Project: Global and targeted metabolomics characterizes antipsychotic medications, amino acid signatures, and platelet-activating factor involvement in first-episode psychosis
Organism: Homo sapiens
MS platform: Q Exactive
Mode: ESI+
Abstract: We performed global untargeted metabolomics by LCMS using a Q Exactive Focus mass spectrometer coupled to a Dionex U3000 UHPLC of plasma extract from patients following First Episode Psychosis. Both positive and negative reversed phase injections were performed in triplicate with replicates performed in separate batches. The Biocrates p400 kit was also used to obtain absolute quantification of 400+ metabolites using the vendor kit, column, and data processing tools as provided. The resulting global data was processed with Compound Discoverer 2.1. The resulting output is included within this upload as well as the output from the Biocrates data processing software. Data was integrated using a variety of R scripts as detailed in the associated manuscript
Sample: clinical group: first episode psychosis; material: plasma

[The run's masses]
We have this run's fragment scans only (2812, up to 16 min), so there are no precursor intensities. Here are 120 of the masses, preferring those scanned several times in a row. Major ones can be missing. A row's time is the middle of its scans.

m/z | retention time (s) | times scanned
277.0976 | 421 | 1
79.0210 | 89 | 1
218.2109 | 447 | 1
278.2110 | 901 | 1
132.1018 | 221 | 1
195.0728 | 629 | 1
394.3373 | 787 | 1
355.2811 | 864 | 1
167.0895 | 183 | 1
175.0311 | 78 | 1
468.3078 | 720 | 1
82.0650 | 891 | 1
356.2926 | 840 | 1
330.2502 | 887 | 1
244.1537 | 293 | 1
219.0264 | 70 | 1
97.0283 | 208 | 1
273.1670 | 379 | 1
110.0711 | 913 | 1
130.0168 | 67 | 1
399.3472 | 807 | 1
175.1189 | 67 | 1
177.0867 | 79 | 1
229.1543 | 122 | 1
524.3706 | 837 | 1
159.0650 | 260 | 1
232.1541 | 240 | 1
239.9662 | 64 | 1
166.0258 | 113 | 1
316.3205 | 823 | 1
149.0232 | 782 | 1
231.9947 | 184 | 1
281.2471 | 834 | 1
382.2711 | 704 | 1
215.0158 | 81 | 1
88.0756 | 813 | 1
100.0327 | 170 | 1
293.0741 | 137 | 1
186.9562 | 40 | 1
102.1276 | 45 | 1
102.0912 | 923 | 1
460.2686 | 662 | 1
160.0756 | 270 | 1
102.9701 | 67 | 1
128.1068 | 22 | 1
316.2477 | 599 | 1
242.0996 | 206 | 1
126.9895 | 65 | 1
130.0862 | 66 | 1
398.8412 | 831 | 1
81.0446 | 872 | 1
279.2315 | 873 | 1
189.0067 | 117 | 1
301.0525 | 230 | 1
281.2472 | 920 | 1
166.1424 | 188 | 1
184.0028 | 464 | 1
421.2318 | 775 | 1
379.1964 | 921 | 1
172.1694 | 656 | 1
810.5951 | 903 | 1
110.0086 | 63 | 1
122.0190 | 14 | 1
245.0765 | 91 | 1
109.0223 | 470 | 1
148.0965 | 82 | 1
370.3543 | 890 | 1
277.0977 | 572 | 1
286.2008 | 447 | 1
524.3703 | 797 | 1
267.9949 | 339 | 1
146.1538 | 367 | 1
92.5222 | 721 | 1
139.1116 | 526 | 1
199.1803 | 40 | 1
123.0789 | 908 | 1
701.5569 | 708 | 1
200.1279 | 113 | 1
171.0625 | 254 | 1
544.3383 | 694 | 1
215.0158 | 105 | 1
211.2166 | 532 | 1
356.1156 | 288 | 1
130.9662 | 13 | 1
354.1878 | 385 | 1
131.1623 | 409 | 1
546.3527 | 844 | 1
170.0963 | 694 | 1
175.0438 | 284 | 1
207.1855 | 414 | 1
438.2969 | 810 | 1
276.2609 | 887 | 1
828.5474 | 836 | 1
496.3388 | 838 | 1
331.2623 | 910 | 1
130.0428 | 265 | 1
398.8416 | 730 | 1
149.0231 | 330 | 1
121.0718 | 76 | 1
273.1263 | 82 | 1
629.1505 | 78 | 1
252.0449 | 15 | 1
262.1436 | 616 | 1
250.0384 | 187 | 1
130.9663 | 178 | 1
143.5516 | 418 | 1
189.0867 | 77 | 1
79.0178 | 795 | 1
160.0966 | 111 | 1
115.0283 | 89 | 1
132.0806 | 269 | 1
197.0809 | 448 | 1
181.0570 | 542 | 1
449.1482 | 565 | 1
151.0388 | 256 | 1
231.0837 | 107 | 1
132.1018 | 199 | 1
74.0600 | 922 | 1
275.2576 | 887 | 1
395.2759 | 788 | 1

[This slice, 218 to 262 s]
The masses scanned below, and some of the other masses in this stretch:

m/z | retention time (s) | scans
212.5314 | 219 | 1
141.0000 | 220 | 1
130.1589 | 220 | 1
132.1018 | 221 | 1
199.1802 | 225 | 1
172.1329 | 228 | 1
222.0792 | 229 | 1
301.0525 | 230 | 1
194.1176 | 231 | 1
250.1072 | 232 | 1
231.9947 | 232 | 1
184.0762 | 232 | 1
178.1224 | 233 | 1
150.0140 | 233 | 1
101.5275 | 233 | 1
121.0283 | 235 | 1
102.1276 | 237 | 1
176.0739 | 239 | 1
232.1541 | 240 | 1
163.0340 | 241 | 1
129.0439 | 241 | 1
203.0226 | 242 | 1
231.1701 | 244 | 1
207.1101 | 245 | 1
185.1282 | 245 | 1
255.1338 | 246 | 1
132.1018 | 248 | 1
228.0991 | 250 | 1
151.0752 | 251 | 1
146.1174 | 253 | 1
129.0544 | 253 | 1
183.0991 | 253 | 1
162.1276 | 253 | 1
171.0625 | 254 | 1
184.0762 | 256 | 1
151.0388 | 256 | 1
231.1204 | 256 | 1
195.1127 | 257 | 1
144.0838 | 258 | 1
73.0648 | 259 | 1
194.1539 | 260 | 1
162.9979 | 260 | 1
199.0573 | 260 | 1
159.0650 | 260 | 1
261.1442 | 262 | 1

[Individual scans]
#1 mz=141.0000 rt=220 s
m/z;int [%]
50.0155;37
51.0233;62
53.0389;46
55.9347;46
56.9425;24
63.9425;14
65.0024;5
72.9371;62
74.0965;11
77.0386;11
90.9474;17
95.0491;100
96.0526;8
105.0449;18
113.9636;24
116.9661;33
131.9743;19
Ion formula C6H5O2S+; adduct and structure open. Possibly formed in the source. Some main peaks are unassigned, so the spectrum may be mixed.

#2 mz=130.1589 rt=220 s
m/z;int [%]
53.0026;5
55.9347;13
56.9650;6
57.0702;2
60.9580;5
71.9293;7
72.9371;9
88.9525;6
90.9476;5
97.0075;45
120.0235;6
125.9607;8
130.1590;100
Tentative composition C8H20N+. This scan alone may not settle the call.

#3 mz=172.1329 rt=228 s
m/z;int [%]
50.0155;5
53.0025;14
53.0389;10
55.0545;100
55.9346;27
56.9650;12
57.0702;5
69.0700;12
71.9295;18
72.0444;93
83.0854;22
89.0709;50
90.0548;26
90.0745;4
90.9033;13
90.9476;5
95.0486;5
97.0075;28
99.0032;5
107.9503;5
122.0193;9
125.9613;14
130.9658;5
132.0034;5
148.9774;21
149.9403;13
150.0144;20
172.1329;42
Peaks explained: 90.0548 C3H8NO2+, 83.0854 C6H11+, 72.0444 C3H6NO+, 69.0700 C5H9+, 55.0545 C4H7+, 53.0025 C3HO+. Ion formula C9H18NO2+; adduct and structure open.

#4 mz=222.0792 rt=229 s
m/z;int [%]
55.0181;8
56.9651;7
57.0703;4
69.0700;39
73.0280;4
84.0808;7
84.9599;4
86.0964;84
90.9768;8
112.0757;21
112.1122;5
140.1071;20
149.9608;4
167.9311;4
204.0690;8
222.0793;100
Fragment formulas: 86.0964 C5H12N+, 69.0700 C5H9+. Likely formula C8H15NO4S ([M+H]+, ion C8H16NO4S+).
Ranked candidates for C8H15NO4S [M+H]+: O=C(CCS(=O)(=O)O)N1CCCCC1 (in silico), p=0.18; other, p=0.82

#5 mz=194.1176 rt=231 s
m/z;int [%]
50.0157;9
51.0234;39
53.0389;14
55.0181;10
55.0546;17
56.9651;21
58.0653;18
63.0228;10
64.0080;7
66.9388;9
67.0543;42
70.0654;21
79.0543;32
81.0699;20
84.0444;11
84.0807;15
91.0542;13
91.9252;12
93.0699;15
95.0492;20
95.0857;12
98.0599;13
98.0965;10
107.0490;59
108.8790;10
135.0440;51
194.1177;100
Fragments: 135.0440 C8H7O2+, 107.0490 C7H7O+, 67.0543 C5H7+, 51.0234 C4H3+. Ion formula C11H16NO2+; adduct and structure open.

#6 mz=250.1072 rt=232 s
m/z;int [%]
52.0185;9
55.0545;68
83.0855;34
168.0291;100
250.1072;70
Peaks explained: 168.0291 C7H6NO4+, 83.0855 C6H11+, 55.0545 C4H7+, 52.0185 C3H2N+. Tentative composition C13H16NO4+.

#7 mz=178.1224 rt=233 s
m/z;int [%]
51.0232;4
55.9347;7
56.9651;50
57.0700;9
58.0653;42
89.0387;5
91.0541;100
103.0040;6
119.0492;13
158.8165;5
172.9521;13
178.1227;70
Assigned product ions: 119.0492 C8H7O+, 91.0541 C7H7+, 89.0387 C7H5+, 58.0653 C3H8N+, 57.0700 C4H9+, 51.0232 C4H3+. Ion formula C11H16NO+; adduct and structure open.

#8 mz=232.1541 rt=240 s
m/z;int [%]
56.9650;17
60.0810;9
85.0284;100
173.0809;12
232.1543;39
CAR 4:0, C11H21NO4, [M+H]+; acylcarnitine by its class-specific fragments.

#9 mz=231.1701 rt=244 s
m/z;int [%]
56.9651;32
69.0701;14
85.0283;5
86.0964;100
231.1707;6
Assigned product ions: 86.0964 C5H12N+, 69.0701 C5H9+. Likely formula C11H22N2O3 ([M+H]+, ion C11H23N2O3+). Likely class: Carboxylic acids and derivatives.

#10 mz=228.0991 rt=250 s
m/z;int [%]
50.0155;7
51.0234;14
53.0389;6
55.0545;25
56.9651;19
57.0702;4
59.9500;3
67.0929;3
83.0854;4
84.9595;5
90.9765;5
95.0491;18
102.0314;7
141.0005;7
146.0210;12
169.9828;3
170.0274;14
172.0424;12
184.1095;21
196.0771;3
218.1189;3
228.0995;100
Ion formula C12H15NNaO2+; adduct and structure open. This ion alone may not settle the call.

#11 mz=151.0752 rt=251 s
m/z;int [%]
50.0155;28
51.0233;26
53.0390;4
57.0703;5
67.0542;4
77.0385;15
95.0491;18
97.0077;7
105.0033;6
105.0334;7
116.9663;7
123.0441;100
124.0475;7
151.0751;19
Assigned product ions: 123.0441 C7H7O2+, 105.0334 C7H5O+, 95.0491 C6H7O+, 77.0385 C6H5+, 67.0542 C5H7+, 51.0233 C4H3+. Ion formula C9H11O2+; adduct and structure open.

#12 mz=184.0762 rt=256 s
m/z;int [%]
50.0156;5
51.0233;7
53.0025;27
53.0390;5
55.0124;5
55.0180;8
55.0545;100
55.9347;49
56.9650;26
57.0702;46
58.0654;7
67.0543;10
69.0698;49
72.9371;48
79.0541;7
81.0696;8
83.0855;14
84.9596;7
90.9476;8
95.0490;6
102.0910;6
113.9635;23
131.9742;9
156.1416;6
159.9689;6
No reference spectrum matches. No formula scored well. Fragments with one fitting formula: 58.0654 C3H8N+, 51.0233 C4H3+.

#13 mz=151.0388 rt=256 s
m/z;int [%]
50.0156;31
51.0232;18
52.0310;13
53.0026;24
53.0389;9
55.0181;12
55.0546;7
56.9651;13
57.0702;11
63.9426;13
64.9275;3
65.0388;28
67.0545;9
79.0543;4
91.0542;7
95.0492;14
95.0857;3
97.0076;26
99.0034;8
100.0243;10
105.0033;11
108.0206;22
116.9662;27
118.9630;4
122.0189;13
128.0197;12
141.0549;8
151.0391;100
Assigned product ions: 65.0388 C5H5+, 53.0026 C3HO+. Ion formula C8H7O3+; adduct and structure open.
Ranked candidates: 5-methoxysalicylic acid, COc1ccc(O)c(C(=O)O)c1 as [M+H-H2O]+, p=0.07; 2,10,11-trioxatricyclo[5.3.1.03,8]undeca-3(8),4,6-triene, c1cc2c3c(c1)OC(OC3)O2 as [M+H]+, p=0.03; 4,5-diethynyl-1,3-dioxan-2-one, C#CC1COC(=O)OC1C#C as [M+H]+, p=0.03; other, p=0.87

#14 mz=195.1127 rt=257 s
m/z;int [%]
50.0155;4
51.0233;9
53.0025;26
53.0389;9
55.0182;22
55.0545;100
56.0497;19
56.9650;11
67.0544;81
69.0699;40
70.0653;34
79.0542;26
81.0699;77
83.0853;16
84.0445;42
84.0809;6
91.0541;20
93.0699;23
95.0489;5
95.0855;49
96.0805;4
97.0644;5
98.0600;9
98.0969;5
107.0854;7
Assigned product ions: 81.0699 C6H9+, 67.0544 C5H7+, 55.0545 C4H7+. Ion formula C10H15N2O2+; adduct and structure open.
Ranked candidates for C10H14N2O2 [M+H]+: 1,8-diisocyanatooct-1-ene, O=C=NC=CCCCCCCN=C=O, p=0.07; 1,3-bis(isocyanatomethyl)cyclohexane, O=C=NCC1CCCC(CN=C=O)C1, p=0.05; other, p=0.88

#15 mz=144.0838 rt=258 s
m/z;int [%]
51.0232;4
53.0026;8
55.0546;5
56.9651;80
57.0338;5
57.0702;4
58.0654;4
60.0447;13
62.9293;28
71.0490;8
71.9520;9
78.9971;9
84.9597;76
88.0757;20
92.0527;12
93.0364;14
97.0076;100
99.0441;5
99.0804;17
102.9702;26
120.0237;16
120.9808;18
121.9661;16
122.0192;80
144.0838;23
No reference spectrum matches. No formula scored well.

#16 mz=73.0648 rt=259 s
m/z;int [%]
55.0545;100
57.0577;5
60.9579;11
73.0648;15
Likely formula C4H8O ([M+H]+, ion C4H9O+).
Ranked candidates for C4H8O [M+H]+: Tetrahydrofuran, C1CCOC1, p=0.34; Butanone, CCC(C)=O, p=0.08; 2-methylpropanal, CC(C)C=O, p=0.06; Cyclobutanol, OC1CCC1, p=0.03; other, p=0.49

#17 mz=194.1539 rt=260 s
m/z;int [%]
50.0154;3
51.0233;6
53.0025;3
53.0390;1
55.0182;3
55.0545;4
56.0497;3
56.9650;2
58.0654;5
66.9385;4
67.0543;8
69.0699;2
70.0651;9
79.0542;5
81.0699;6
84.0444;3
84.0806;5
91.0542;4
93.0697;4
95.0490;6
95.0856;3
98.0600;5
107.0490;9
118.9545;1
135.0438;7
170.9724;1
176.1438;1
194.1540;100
Fragment formulas: 107.0490 C7H7O+, 70.0651 C4H8N+, 67.0543 C5H7+. Likely formula C12H19NO ([M+H]+, ion C12H20NO+).
Ranked candidates for C12H19NO [M+H]+: 1-azatricyclo[7.3.1.05,13]tridecan-2-one, O=C1CCC2CCCC3CCCN1C32, p=0.17; other, p=0.83

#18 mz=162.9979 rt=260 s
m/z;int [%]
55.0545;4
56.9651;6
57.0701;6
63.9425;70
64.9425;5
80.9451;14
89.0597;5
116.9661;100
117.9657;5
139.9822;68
Reads as inorganic or metal-containing ion.

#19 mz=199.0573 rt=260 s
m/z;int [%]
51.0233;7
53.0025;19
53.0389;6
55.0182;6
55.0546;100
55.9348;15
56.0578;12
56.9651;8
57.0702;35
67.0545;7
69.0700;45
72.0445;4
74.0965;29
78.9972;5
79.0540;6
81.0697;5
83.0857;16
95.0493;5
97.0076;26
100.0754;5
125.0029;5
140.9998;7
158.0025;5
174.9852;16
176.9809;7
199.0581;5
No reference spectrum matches. No formula scored well. Fragments with one fitting formula: 69.0700 C5H9+, 67.0545 C5H7+, 57.0702 C4H9+, 55.0546 C4H7+, 53.0389 C4H5+.

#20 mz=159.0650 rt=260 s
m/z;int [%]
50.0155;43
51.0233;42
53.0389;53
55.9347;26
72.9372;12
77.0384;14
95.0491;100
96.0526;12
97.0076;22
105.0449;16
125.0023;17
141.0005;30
Fragments: 95.0491 C6H7O+, 53.0389 C4H5+, 51.0233 C4H3+. Likely formula C7H10O4 ([M+H]+, ion C7H11O4+).

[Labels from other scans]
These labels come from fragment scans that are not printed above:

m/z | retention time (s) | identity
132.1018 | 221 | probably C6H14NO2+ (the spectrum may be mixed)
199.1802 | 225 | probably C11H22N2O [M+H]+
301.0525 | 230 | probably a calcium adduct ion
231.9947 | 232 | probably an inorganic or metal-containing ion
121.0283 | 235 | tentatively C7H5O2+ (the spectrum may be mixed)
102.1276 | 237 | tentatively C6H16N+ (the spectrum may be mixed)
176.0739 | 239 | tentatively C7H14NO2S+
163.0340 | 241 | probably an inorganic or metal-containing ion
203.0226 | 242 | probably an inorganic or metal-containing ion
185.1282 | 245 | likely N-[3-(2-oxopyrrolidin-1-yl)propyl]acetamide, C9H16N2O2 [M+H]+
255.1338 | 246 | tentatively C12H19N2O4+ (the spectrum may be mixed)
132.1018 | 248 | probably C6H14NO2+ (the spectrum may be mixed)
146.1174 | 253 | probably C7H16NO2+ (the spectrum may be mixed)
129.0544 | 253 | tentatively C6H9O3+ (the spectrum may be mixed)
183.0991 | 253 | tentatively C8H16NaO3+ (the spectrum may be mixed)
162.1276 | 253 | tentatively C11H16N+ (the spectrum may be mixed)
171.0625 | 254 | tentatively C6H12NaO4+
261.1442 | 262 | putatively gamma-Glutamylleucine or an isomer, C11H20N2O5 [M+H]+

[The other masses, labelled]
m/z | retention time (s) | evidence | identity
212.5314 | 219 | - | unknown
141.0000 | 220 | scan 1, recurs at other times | probably C6H5O2S+ (the spectrum may be mixed) (perhaps background, or a peak's tail)
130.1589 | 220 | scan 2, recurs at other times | tentatively C8H20N+ (perhaps background, or a peak's tail)
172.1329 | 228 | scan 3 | C9H18NO2+
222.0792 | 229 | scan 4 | probably C8H15NO4S [M+H]+
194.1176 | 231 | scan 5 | C11H16NO2+
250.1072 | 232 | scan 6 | tentatively C13H16NO4+
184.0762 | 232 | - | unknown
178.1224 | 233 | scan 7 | C11H16NO+
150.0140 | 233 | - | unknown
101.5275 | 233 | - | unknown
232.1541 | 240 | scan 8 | CAR 4:0, C11H21NO4 [M+H]+
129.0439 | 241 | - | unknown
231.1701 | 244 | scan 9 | probably C11H22N2O3 [M+H]+
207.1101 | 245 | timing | probably [M+Na]+ of the molecule that gives 185.1282 (likely N-[3-(2-oxopyrrolidin-1-yl)propyl]acetamide)
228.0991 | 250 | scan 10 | probably C12H15NNaO2+
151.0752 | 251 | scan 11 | C9H11O2+
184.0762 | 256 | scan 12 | unknown
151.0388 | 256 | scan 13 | C8H7O3+
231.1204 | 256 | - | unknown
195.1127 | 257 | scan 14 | C10H15N2O2+
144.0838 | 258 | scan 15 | unknown
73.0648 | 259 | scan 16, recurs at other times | probably C4H8O [M+H]+ (perhaps background, or a peak's tail)
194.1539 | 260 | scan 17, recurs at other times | probably C12H19NO [M+H]+ (perhaps background, or a peak's tail)
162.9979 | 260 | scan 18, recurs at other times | probably an inorganic or metal-containing ion (perhaps background, or a peak's tail)
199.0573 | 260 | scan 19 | unknown
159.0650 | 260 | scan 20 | probably C7H10O4 [M+H]+

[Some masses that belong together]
- At 245 s, 2 masses probably come from one molecule, likely N-[3-(2-oxopyrrolidin-1-yl)propyl]acetamide (C9H16N2O2): 185.1282 [M+H]+ and 207.1101 [M+Na]+.